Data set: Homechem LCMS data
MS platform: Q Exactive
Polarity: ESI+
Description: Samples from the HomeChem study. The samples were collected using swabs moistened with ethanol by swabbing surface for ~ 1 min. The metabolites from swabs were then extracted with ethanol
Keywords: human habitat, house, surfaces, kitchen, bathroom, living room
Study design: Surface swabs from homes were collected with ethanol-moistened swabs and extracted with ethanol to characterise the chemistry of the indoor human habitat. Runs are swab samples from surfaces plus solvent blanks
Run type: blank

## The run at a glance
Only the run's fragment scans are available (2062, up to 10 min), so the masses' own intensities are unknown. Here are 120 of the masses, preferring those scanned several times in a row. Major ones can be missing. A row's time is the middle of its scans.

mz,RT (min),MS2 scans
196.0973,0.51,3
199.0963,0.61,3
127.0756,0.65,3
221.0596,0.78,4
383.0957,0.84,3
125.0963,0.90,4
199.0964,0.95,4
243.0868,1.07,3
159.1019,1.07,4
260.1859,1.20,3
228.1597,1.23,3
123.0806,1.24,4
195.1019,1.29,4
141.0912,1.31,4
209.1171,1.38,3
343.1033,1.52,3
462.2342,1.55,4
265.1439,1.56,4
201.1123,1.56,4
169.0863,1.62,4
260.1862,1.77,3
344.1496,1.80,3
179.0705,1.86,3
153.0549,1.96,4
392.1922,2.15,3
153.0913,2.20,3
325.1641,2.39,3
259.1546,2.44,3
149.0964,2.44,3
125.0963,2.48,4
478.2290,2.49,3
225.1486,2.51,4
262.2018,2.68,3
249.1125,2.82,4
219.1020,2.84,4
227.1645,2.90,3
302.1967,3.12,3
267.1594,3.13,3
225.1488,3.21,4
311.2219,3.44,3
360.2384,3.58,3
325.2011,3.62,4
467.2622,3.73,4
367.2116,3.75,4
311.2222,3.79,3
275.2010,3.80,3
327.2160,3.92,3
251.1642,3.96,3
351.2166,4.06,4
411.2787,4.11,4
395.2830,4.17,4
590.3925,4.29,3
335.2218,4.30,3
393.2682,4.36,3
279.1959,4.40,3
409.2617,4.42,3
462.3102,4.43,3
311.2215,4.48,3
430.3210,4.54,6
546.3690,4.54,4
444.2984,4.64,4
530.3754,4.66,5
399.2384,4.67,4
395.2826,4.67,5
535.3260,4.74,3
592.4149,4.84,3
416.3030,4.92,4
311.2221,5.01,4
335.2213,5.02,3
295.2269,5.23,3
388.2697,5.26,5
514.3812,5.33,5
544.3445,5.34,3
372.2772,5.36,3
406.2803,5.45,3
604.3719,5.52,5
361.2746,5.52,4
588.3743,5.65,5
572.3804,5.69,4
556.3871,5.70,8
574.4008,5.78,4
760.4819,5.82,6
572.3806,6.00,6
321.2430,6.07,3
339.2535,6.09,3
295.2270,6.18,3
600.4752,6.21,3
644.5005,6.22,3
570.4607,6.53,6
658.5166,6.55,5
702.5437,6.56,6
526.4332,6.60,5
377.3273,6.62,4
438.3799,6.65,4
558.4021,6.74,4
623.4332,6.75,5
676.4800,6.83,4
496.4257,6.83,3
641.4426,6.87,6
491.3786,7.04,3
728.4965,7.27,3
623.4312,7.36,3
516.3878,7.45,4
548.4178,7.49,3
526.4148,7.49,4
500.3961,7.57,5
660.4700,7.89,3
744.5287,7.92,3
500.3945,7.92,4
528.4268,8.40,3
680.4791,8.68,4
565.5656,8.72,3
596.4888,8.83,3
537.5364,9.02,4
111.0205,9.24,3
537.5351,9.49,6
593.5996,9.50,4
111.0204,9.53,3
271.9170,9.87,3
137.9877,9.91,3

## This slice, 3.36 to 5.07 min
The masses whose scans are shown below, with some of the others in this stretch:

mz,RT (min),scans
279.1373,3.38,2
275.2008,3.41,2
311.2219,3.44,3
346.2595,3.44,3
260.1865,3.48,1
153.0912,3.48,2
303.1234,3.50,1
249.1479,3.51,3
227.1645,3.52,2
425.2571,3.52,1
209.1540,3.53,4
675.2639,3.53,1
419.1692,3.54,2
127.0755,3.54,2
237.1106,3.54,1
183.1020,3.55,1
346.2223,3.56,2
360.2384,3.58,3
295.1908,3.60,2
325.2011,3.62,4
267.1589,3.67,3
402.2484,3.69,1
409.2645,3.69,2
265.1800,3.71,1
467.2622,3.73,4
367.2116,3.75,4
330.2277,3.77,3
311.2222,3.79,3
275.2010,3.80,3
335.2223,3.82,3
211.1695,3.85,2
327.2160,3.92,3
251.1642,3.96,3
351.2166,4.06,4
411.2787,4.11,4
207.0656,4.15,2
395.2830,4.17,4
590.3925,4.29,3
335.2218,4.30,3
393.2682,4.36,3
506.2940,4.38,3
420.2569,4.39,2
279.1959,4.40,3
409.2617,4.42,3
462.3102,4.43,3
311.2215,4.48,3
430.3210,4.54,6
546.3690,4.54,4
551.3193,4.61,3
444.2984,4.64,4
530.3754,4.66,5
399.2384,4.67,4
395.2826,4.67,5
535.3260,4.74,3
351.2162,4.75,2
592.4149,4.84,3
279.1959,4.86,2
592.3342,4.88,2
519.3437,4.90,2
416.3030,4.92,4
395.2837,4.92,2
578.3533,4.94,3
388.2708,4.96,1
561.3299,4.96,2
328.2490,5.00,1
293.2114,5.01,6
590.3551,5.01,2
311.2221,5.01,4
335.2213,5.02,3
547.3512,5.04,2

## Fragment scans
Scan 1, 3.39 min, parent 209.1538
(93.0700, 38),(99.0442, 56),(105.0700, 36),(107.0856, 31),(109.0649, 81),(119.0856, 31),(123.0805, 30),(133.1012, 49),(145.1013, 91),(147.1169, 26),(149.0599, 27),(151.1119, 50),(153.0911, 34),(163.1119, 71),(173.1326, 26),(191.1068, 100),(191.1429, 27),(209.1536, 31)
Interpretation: Composition C13H21O2+; not identified further. May be an in-source fragment. Confidence 1.00.
Annotated peaks:
  93.0700: C7H9+
  99.0442: C5H7O2+
  105.0700: C8H9+
  107.0856: C8H11+
  109.0649: C7H9O+
  119.0856: C9H11+ (loss of C4H10O2)
  151.1119: C10H15O+ (loss of C3H6O)
  153.0911: C9H13O2+ (loss of C4H8)
  163.1119: C11H15O+ (loss of C2H6O)
  173.1326: C13H17+ (loss of 2 H2O)
  191.1429: C13H19O+ (loss of H2O)
  209.1536: precursor

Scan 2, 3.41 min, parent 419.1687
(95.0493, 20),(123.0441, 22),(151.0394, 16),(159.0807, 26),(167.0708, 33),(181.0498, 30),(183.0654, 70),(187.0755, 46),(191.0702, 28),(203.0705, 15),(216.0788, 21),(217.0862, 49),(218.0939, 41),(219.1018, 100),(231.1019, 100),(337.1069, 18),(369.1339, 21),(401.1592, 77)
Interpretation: C22H27O8+; most likely C22H26O8 as [M+H]+. No structure assigned. Confidence 0.93.
Annotated peaks:
  95.0493: C6H7O+
  123.0441: C7H7O2+
  151.0394: C8H7O3+
  159.0807: C11H11O+
  167.0708: C9H11O3+
  181.0498: C9H9O4+
  183.0654: C9H11O4+
  187.0755: C12H11O2+
  191.0702: C11H11O3+
  203.0705: C12H11O3+
  216.0788: C13H12O3+•
  217.0862: C13H13O3+
  218.0939: C13H14O3+•
  219.1018: C13H15O3+
  231.1019: C14H15O3+
  337.1069: C20H17O5+
  369.1339: C21H21O6+
  401.1592: C22H25O7+ (loss of H2O)

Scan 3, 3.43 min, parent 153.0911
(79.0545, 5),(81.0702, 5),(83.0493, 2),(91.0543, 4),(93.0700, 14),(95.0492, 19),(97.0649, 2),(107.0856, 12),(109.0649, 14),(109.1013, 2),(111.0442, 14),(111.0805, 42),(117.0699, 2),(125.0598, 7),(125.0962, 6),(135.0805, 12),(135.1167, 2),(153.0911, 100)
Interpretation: Composition C9H13O2+; not identified further. Confidence 1.00.
Annotated peaks:
  79.0545: C6H7+ (loss of C3H6O2)
  81.0702: C6H9+ (loss of C3H4O2)
  83.0493: C5H7O+ (loss of C4H6O)
  91.0543: C7H7+ (loss of C2H6O2)
  93.0700: C7H9+ (loss of C2H4O2)
  95.0492: C6H7O+ (loss of C3H6O)
  97.0649: C6H9O+ (loss of C3H4O)
  107.0856: C8H11+ (loss of CH2O2)
  109.0649: C7H9O+ (loss of C2H4O)
  109.1013: C8H13+ (loss of CO2)
  111.0442: C6H7O2+ (loss of C3H6)
  111.0805: C7H11O+ (loss of C2H2O)
  125.0598: C7H9O2+ (loss of C2H4)
  153.0911: precursor

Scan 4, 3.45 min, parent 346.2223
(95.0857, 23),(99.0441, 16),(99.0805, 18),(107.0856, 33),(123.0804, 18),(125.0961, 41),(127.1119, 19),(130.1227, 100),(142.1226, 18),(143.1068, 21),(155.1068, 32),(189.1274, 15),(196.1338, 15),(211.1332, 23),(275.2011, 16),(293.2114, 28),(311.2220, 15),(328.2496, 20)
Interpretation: Ion formula probably C17H32NO6+. A better scan would help confirm this. Confidence 0.80.
Annotated peaks:
  95.0857: C7H11+
  99.0441: C5H7O2+
  99.0805: C6H11O+
  107.0856: C8H11+
  127.1119: C8H15O+
  143.1068: C8H15O2+
  155.1068: C9H15O2+
  189.1274: C13H17O+
  196.1338: C11H18NO2+
  211.1332: C12H19O3+

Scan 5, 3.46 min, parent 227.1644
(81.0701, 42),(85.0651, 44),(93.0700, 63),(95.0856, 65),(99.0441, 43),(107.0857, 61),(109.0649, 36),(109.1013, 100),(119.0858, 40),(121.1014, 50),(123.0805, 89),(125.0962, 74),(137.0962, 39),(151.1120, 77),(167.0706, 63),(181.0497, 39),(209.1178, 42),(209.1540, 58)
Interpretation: C13H23O3+; most likely C13H22O3 as [M+H]+. No structure assigned. Confidence 0.85.
Annotated peaks:
  81.0701: C6H9+
  85.0651: C5H9O+
  93.0700: C7H9+
  95.0856: C7H11+
  99.0441: C5H7O2+
  107.0857: C8H11+
  109.0649: C7H9O+
  109.1013: C8H13+
  119.0858: C9H11+
  137.0962: C9H13O+ (loss of C4H10O2)
  151.1120: C10H15O+ (loss of C3H8O2)
  209.1540: C13H21O2+ (loss of H2O)
Chance of each structure for C13H22O3 [M+H]+:
  19% 6,6-dimethyl-2,5,10-undecanetrione, CC(=O)CCCC(C)(C)C(=O)CCC(C)=O
  81% not listed

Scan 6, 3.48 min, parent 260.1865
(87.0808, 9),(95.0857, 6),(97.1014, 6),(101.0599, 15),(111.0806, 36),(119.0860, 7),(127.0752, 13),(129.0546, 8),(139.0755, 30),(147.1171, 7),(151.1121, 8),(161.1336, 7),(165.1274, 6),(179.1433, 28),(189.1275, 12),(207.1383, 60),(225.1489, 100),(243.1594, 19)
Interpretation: Composition C13H26NO4+; not identified further. Confidence 1.00.
Annotated peaks:
  87.0808: C5H11O+
  95.0857: C7H11+
  97.1014: C7H13+
  101.0599: C5H9O2+
  111.0806: C7H11O+
  119.0860: C9H11+
  127.0752: C7H11O2+
  129.0546: C6H9O3+
  139.0755: C8H11O2+
  151.1121: C10H15O+
  161.1336: C12H17+
  165.1274: C11H17O+
  179.1433: C12H19O+
  189.1275: C13H17O+
  207.1383: C13H19O2+ (loss of 2 H2O + NH3)
  225.1489: C13H21O3+ (loss of H2O + NH3)
  243.1594: C13H23O4+ (loss of NH3)

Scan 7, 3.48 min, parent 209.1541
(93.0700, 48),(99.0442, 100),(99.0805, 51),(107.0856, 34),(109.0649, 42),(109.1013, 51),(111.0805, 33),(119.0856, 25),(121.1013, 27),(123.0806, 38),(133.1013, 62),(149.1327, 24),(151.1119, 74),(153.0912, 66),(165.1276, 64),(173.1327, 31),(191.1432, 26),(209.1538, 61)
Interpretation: Composition C13H21O2+; not identified further. Confidence 1.00.
Annotated peaks:
  93.0700: C7H9+
  99.0442: C5H7O2+
  99.0805: C6H11O+
  107.0856: C8H11+
  109.0649: C7H9O+
  109.1013: C8H13+
  111.0805: C7H11O+ (loss of C6H10O)
  119.0856: C9H11+ (loss of C4H10O2)
  149.1327: C11H17+ (loss of C2H4O2)
  151.1119: C10H15O+ (loss of C3H6O)
  153.0912: C9H13O2+ (loss of C4H8)
  165.1276: C11H17O+ (loss of C2H4O)
  173.1327: C13H17+ (loss of 2 H2O)
  191.1432: C13H19O+ (loss of H2O)
  209.1538: precursor

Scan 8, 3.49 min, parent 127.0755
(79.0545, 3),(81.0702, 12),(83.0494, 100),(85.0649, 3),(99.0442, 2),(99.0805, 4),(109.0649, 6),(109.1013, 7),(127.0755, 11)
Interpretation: Composition C7H11O2+; not identified further. Confidence 1.00.
Annotated peaks:
  81.0702: C6H9+ (loss of CH2O2)
  83.0494: C5H7O+ (loss of C2H4O)
  99.0805: C6H11O+ (loss of CO)
  109.0649: C7H9O+ (loss of H2O)
  127.0755: precursor

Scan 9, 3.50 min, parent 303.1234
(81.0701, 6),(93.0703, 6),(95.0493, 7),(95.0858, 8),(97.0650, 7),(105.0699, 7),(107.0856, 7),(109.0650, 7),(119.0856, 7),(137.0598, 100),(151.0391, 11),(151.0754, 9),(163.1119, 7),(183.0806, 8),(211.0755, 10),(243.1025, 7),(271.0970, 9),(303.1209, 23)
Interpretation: Composition C17H19O5+; not identified further. Confidence 0.99.
Annotated peaks:
  81.0701: C6H9+
  93.0703: C7H9+
  95.0493: C6H7O+
  95.0858: C7H11+
  97.0650: C6H9O+
  105.0699: C8H9+
  107.0856: C8H11+
  109.0650: C7H9O+
  119.0856: C9H11+
  137.0598: C8H9O2+
  151.0391: C8H7O3+
  151.0754: C9H11O2+
  163.1119: C11H15O+
  183.0806: C13H11O+
  211.0755: C14H11O2+ (loss of C3H8O3)
  243.1025: C15H15O3+ (loss of C2H4O2)
  271.0970: C16H15O4+ (loss of CH4O)
  303.1209: precursor

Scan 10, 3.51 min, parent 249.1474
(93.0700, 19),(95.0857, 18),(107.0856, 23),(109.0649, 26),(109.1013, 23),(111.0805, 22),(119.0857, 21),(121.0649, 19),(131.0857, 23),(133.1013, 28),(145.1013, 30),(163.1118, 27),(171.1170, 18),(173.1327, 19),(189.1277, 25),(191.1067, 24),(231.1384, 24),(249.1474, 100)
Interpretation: Composition C15H21O3+; not identified further. A better scan would help confirm this. Confidence 0.95.
Annotated peaks:
  93.0700: C7H9+
  95.0857: C7H11+
  107.0856: C8H11+
  109.0649: C7H9O+
  109.1013: C8H13+
  111.0805: C7H11O+
  119.0857: C9H11+
  121.0649: C8H9O+
  131.0857: C10H11+
  163.1118: C11H15O+ (loss of C4H6O2)
  171.1170: C13H15+ (loss of C2H6O3)
  173.1327: C13H17+ (loss of C2H4O3)
  189.1277: C13H17O+ (loss of C2H4O2)
  191.1067: C12H15O2+ (loss of C3H6O)
  231.1384: C15H19O2+ (loss of H2O)
  249.1474: precursor

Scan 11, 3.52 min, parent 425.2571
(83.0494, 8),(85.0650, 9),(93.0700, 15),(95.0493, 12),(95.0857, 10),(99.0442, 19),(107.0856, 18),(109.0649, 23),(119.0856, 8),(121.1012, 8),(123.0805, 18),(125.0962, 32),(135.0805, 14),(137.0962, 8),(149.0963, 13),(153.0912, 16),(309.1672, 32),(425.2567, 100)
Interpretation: Fragments with one fitting formula: 137.0962 C9H13O+, 119.0856 C9H11+, 109.0649 C7H9O+, 107.0856 C8H11+, 99.0442 C5H7O2+, 95.0857 C7H11+, 95.0493 C6H7O+, 93.0700 C7H9+, 85.0650 C5H9O+, 83.0494 C5H7O+.

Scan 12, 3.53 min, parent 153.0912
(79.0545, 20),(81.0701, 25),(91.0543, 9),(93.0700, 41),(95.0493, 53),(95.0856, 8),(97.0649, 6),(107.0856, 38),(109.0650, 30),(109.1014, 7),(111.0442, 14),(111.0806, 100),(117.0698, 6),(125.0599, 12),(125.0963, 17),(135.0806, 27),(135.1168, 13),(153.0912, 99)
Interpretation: Composition C9H13O2+; not identified further. Confidence 1.00.
Annotated peaks:
  79.0545: C6H7+ (loss of C3H6O2)
  81.0701: C6H9+ (loss of C3H4O2)
  91.0543: C7H7+ (loss of C2H6O2)
  93.0700: C7H9+ (loss of C2H4O2)
  95.0493: C6H7O+ (loss of C3H6O)
  95.0856: C7H11+ (loss of C2H2O2)
  97.0649: C6H9O+ (loss of C3H4O)
  107.0856: C8H11+ (loss of CH2O2)
  109.0650: C7H9O+ (loss of C2H4O)
  109.1014: C8H13+ (loss of CO2)
  111.0442: C6H7O2+ (loss of C3H6)
  111.0806: C7H11O+ (loss of C2H2O)
  117.0698: C9H9+ (loss of 2 H2O)
  125.0599: C7H9O2+ (loss of C2H4)
  153.0912: precursor

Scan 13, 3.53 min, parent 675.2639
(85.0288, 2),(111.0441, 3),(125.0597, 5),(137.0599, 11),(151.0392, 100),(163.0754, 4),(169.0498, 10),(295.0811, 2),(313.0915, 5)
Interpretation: [M+H]+ of C34H42O14; a weak lead is COc1cc(CC(CO)C(CO)Cc2ccc(OC3OC(COC(=O)c4ccc(O)c(OC)c4)C(O)C(O)C3O)c(OC)c2)ccc1O or something close to it. Confidence 0.52. Likely class: Lignan glycosides.
Annotated peaks:
  125.0597: C7H9O2+
  137.0599: C8H9O2+
  151.0392: C8H7O3+
  163.0754: C10H11O2+
  169.0498: C8H9O4+
  313.0915: C14H17O8+
Chance of each structure for C34H42O14 [M+H]+:
  41% COc1cc(CC(CO)C(CO)Cc2ccc(OC3OC(COC(=O)c4ccc(O)c(OC)c4)C(O)C(O)C3O)c(OC)c2)ccc1O
  59% not listed

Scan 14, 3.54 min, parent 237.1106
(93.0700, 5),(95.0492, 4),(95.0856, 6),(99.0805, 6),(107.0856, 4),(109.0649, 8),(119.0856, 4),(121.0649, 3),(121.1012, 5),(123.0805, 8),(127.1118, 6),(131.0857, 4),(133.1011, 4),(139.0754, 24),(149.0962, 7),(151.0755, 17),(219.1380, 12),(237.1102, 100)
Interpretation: C11H18NaO4+; most likely C11H18O4 as [M+Na]+. No structure assigned. Another ion of the same compound would help confirm this. Confidence 0.88.
Annotated peaks:
  93.0700: C7H9+
  95.0492: C6H7O+
  95.0856: C7H11+
  99.0805: C6H11O+
  107.0856: C8H11+
  109.0649: C7H9O+
  119.0856: C9H11+
  121.0649: C8H9O+
  127.1118: C8H15O+
  131.0857: C10H11+
  139.0754: C8H11O2+ (loss of C3H7NaO2)
  151.0755: C9H11O2+
  237.1102: precursor

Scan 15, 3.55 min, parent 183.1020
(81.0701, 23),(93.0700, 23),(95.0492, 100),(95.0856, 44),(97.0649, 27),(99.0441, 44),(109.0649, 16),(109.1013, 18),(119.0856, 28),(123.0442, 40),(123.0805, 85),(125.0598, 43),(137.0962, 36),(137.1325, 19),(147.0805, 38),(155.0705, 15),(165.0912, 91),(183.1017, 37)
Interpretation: Composition C10H15O3+; not identified further. Confidence 1.00.
Annotated peaks:
  81.0701: C6H9+
  93.0700: C7H9+ (loss of C3H6O3)
  95.0492: C6H7O+ (loss of C4H8O2)
  95.0856: C7H11+ (loss of C3H4O3)
  97.0649: C6H9O+ (loss of C4H6O2)
  99.0441: C5H7O2+ (loss of C5H8O)
  109.0649: C7H9O+ (loss of C3H6O2)
  109.1013: C8H13+ (loss of C2H2O3)
  119.0856: C9H11+ (loss of CH2O2 + H2O)
  123.0442: C7H7O2+ (loss of C3H8O)
  125.0598: C7H9O2+ (loss of C3H6O)
  137.0962: C9H13O+ (loss of CH2O2)
  147.0805: C10H11O+ (loss of 2 H2O)
  155.0705: C8H11O3+ (loss of C2H4)
  165.0912: C10H13O2+ (loss of H2O)
  183.1017: precursor

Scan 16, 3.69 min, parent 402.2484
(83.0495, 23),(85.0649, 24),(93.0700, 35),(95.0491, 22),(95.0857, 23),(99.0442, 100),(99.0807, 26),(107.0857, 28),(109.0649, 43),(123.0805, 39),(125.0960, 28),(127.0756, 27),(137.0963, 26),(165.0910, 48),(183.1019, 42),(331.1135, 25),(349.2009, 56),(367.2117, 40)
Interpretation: C20H36NO7+; most likely C20H32O7 as [M+NH4]+. No structure assigned. Confidence 0.96.
Annotated peaks:
  83.0495: C5H7O+
  85.0649: C5H9O+
  93.0700: C7H9+
  95.0491: C6H7O+
  95.0857: C7H11+
  99.0442: C5H7O2+
  99.0807: C6H11O+
  107.0857: C8H11+
  109.0649: C7H9O+
  127.0756: C7H11O2+
  137.0963: C9H13O+
  165.0910: C10H13O2+
  183.1019: C10H15O3+
  349.2009: C20H29O5+ (loss of 2 H2O + NH3)
  367.2117: C20H31O6+ (loss of H2O + NH3)

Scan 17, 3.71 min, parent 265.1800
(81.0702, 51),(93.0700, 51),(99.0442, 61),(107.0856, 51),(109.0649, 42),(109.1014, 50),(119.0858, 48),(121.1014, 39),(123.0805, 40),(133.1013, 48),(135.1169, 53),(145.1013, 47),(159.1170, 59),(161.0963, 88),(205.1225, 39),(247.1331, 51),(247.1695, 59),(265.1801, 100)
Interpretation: Composition C16H25O3+; not identified further. Confidence 1.00.
Annotated peaks:
  81.0702: C6H9+
  93.0700: C7H9+
  99.0442: C5H7O2+
  107.0856: C8H11+
  109.0649: C7H9O+
  109.1014: C8H13+
  119.0858: C9H11+
  135.1169: C10H15+
  159.1170: C12H15+
  161.0963: C11H13O+
  205.1225: C13H17O2+ (loss of C3H8O)
  247.1695: C16H23O2+ (loss of H2O)
  265.1801: precursor

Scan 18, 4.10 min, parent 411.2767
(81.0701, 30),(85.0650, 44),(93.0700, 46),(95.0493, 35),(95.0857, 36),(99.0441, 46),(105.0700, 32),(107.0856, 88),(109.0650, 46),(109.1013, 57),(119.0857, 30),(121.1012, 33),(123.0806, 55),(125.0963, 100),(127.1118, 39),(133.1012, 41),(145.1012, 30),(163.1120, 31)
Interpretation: Ion formula probably C23H39O6+. Another ion of the same compound would help confirm this. Confidence 0.76.
Annotated peaks:
  81.0701: C6H9+
  85.0650: C5H9O+
  93.0700: C7H9+
  95.0493: C6H7O+
  95.0857: C7H11+
  99.0441: C5H7O2+
  105.0700: C8H9+
  107.0856: C8H11+
  109.0650: C7H9O+
  109.1013: C8H13+
  119.0857: C9H11+
  127.1118: C8H15O+
  163.1120: C11H15O+

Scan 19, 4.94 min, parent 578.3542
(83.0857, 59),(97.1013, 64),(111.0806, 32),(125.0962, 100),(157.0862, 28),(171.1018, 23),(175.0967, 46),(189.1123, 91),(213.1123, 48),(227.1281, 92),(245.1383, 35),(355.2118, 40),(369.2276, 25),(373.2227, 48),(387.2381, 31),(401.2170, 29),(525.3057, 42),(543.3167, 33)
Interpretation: Ion formula probably C28H52NO11+.
Annotated peaks:
  83.0857: C6H11+
  97.1013: C7H13+
  111.0806: C7H11O+
  157.0862: C8H13O3+
  171.1018: C9H15O3+
  175.0967: C8H15O4+
  189.1123: C9H17O4+
  213.1123: C11H17O4+
  227.1281: C12H19O4+
  245.1383: C12H21O5+
  355.2118: C19H31O6+
  369.2276: C20H33O6+
  373.2227: C19H33O7+
  387.2381: C20H35O7+
  401.2170: C20H33O8+
  525.3057: C28H45O9+ (loss of 2 H2O + NH3)
  543.3167: C28H47O10+ (loss of H2O + NH3)

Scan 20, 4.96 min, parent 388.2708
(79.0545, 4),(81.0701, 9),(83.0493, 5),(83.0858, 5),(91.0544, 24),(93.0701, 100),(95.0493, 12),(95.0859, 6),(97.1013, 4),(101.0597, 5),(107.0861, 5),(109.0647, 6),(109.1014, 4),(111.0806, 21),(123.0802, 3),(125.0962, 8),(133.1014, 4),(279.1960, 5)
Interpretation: Ion formula probably C20H38NO6+. A better scan would help confirm this. Confidence 0.81.
Annotated peaks:
  81.0701: C6H9+
  83.0493: C5H7O+
  83.0858: C6H11+
  91.0544: C7H7+
  93.0701: C7H9+
  95.0493: C6H7O+
  95.0859: C7H11+
  101.0597: C5H9O2+
  107.0861: C8H11+
  109.0647: C7H9O+
  111.0806: C7H11O+
  279.1960: C17H27O3+

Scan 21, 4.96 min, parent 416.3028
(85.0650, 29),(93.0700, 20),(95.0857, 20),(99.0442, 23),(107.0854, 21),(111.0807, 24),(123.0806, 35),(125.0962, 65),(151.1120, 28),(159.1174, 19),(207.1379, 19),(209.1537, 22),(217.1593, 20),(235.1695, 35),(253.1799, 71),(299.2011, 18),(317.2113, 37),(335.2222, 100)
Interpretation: Fragments with one fitting formula: 159.1174 C12H15+, 151.1120 C10H15O+, 111.0807 C7H11O+, 107.0854 C8H11+, 99.0442 C5H7O2+, 95.0857 C7H11+, 93.0700 C7H9+, 85.0650 C5H9O+. Candidate ion formulas, none certain: C22H42NO6+ 0.12.

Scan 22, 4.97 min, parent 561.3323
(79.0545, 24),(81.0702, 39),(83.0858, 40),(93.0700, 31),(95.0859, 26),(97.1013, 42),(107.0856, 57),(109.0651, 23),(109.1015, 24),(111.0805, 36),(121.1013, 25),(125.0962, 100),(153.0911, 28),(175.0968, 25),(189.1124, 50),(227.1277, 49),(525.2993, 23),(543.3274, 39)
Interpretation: Fragments with one fitting formula: 109.1015 C8H13+, 109.0651 C7H9O+, 107.0856 C8H11+, 97.1013 C7H13+, 95.0859 C7H11+, 93.0700 C7H9+, 83.0858 C6H11+, 81.0702 C6H9+, 79.0545 C6H7+. Candidate ion formulas, none certain: C34H45N2O5+ 0.10.

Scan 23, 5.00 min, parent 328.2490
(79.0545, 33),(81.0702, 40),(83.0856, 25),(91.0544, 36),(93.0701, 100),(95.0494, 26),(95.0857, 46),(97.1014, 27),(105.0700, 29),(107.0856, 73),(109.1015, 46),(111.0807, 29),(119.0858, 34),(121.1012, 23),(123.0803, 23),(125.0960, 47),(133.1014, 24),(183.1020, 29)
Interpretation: Composition C18H34NO4+; not identified further. Confidence 1.00.
Annotated peaks:
  79.0545: C6H7+
  81.0702: C6H9+
  83.0856: C6H11+
  91.0544: C7H7+
  93.0701: C7H9+
  95.0494: C6H7O+
  95.0857: C7H11+
  97.1014: C7H13+
  105.0700: C8H9+
  107.0856: C8H11+
  109.1015: C8H13+
  111.0807: C7H11O+
  119.0858: C9H11+
  183.1020: C10H15O3+

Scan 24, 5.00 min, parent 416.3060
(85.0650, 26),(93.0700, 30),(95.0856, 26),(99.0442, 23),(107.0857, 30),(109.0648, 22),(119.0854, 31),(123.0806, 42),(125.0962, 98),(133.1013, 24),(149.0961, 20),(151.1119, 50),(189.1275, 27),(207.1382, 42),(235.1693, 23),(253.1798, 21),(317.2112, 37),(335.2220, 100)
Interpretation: Fragments with one fitting formula: 151.1119 C10H15O+, 119.0854 C9H11+, 107.0857 C8H11+, 99.0442 C5H7O2+, 95.0856 C7H11+, 93.0700 C7H9+, 85.0650 C5H9O+.

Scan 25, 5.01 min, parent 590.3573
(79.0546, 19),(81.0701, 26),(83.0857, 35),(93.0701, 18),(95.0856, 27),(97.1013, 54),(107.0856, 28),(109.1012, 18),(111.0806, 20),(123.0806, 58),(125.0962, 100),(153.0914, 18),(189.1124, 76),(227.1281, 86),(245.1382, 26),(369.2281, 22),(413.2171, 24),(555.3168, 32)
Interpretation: Ion formula probably C29H52NO11+. Confidence 0.67.
Annotated peaks:
  79.0546: C6H7+
  81.0701: C6H9+
  83.0857: C6H11+
  93.0701: C7H9+
  95.0856: C7H11+
  97.1013: C7H13+
  107.0856: C8H11+
  109.1012: C8H13+
  111.0806: C7H11O+
  153.0914: C9H13O2+
  189.1124: C9H17O4+
  227.1281: C12H19O4+
  245.1382: C12H21O5+
  369.2281: C20H33O6+
  413.2171: C21H33O8+
  555.3168: C29H47O10+ (loss of H2O + NH3)

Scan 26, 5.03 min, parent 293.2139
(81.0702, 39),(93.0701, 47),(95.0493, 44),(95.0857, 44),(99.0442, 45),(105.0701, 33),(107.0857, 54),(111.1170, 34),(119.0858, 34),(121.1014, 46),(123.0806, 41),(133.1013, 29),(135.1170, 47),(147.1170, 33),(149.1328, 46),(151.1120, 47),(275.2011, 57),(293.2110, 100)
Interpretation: Ion formula probably C18H29O3+. Confidence 0.80.
Annotated peaks:
  81.0702: C6H9+
  93.0701: C7H9+
  95.0493: C6H7O+
  95.0857: C7H11+
  99.0442: C5H7O2+
  105.0701: C8H9+
  107.0857: C8H11+
  111.1170: C8H15+
  119.0858: C9H11+
  135.1170: C10H15+
  149.1328: C11H17+
  151.1120: C10H15O+
  275.2011: C18H27O2+ (loss of H2O)
  293.2110: precursor

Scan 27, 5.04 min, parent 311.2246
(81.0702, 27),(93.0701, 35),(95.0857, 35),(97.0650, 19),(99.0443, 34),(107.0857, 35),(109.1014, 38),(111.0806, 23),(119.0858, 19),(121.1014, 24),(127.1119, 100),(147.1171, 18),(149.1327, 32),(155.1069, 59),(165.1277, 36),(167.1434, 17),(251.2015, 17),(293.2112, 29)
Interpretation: Fragments with one fitting formula: 149.1327 C11H17+, 119.0858 C9H11+, 111.0806 C7H11O+, 109.1014 C8H13+, 107.0857 C8H11+, 99.0443 C5H7O2+, 97.0650 C6H9O+, 95.0857 C7H11+, 93.0701 C7H9+, 81.0702 C6H9+.

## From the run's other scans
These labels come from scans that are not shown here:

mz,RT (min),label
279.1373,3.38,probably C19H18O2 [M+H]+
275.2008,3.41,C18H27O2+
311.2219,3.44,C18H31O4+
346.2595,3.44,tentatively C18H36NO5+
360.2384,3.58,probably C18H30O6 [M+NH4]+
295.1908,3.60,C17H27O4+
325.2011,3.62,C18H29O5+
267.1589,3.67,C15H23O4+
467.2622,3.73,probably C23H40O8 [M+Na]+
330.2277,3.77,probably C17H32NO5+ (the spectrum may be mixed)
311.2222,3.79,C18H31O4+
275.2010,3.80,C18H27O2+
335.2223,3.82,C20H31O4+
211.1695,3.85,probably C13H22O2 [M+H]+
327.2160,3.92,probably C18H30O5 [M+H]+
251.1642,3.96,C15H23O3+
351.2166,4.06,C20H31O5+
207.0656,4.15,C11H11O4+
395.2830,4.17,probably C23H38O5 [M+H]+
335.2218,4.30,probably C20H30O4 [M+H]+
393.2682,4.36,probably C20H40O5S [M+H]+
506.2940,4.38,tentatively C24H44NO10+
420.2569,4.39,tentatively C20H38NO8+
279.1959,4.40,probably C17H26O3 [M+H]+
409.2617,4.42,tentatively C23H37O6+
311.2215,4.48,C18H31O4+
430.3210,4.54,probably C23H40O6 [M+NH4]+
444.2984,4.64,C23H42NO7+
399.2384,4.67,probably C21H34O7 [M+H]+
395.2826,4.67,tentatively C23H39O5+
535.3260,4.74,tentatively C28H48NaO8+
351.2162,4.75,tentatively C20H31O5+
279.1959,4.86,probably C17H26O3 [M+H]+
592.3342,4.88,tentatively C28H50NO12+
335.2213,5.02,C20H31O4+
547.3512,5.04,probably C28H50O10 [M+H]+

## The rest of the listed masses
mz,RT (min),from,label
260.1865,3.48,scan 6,C13H26NO4+
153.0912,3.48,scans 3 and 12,C9H13O2+
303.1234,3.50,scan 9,C17H19O5+
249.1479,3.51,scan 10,probably C15H21O3+
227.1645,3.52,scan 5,probably C13H22O3 [M+H]+
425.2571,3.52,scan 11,not assigned
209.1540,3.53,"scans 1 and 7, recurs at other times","C13H21O2+ (perhaps background, or a peak's tail)"
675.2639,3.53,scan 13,"tentatively COc1cc(CC(CO)C(CO)Cc2ccc(OC3OC(COC(=O)c4ccc(O)c(OC)c4)C(O)C(O)C3O)c(OC)c2)ccc1O or an isomer, C34H42O14 [M+H]+"
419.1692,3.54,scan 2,probably C22H26O8 [M+H]+
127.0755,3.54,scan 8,C7H11O2+
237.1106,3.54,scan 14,probably C11H18O4 [M+Na]+
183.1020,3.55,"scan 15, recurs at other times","C10H15O3+ (perhaps background, or a peak's tail)"
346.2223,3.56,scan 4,tentatively C17H32NO6+
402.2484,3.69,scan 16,probably C20H32O7 [M+NH4]+
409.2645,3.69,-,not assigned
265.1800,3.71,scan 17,C16H25O3+
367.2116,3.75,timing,probably [M+H-H2O]+ of the molecule that gives 402.2484 (C20H32O7)
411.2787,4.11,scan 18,tentatively C23H39O6+
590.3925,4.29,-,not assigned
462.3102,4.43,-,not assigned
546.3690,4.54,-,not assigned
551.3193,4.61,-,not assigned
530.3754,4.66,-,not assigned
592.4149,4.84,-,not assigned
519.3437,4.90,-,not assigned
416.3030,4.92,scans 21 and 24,not assigned
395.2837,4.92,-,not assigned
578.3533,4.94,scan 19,tentatively C28H52NO11+
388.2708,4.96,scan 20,tentatively C20H38NO6+
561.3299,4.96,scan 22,not assigned
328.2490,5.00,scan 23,C18H34NO4+
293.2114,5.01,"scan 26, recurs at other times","tentatively C18H29O3+ (perhaps background, or a peak's tail)"
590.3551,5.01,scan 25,tentatively C29H52NO11+
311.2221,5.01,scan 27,not assigned

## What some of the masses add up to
- At 3.69 min, 2 masses probably come from one molecule, C20H32O7: 402.2484 [M+NH4]+ and 367.2116 [M+H-H2O]+.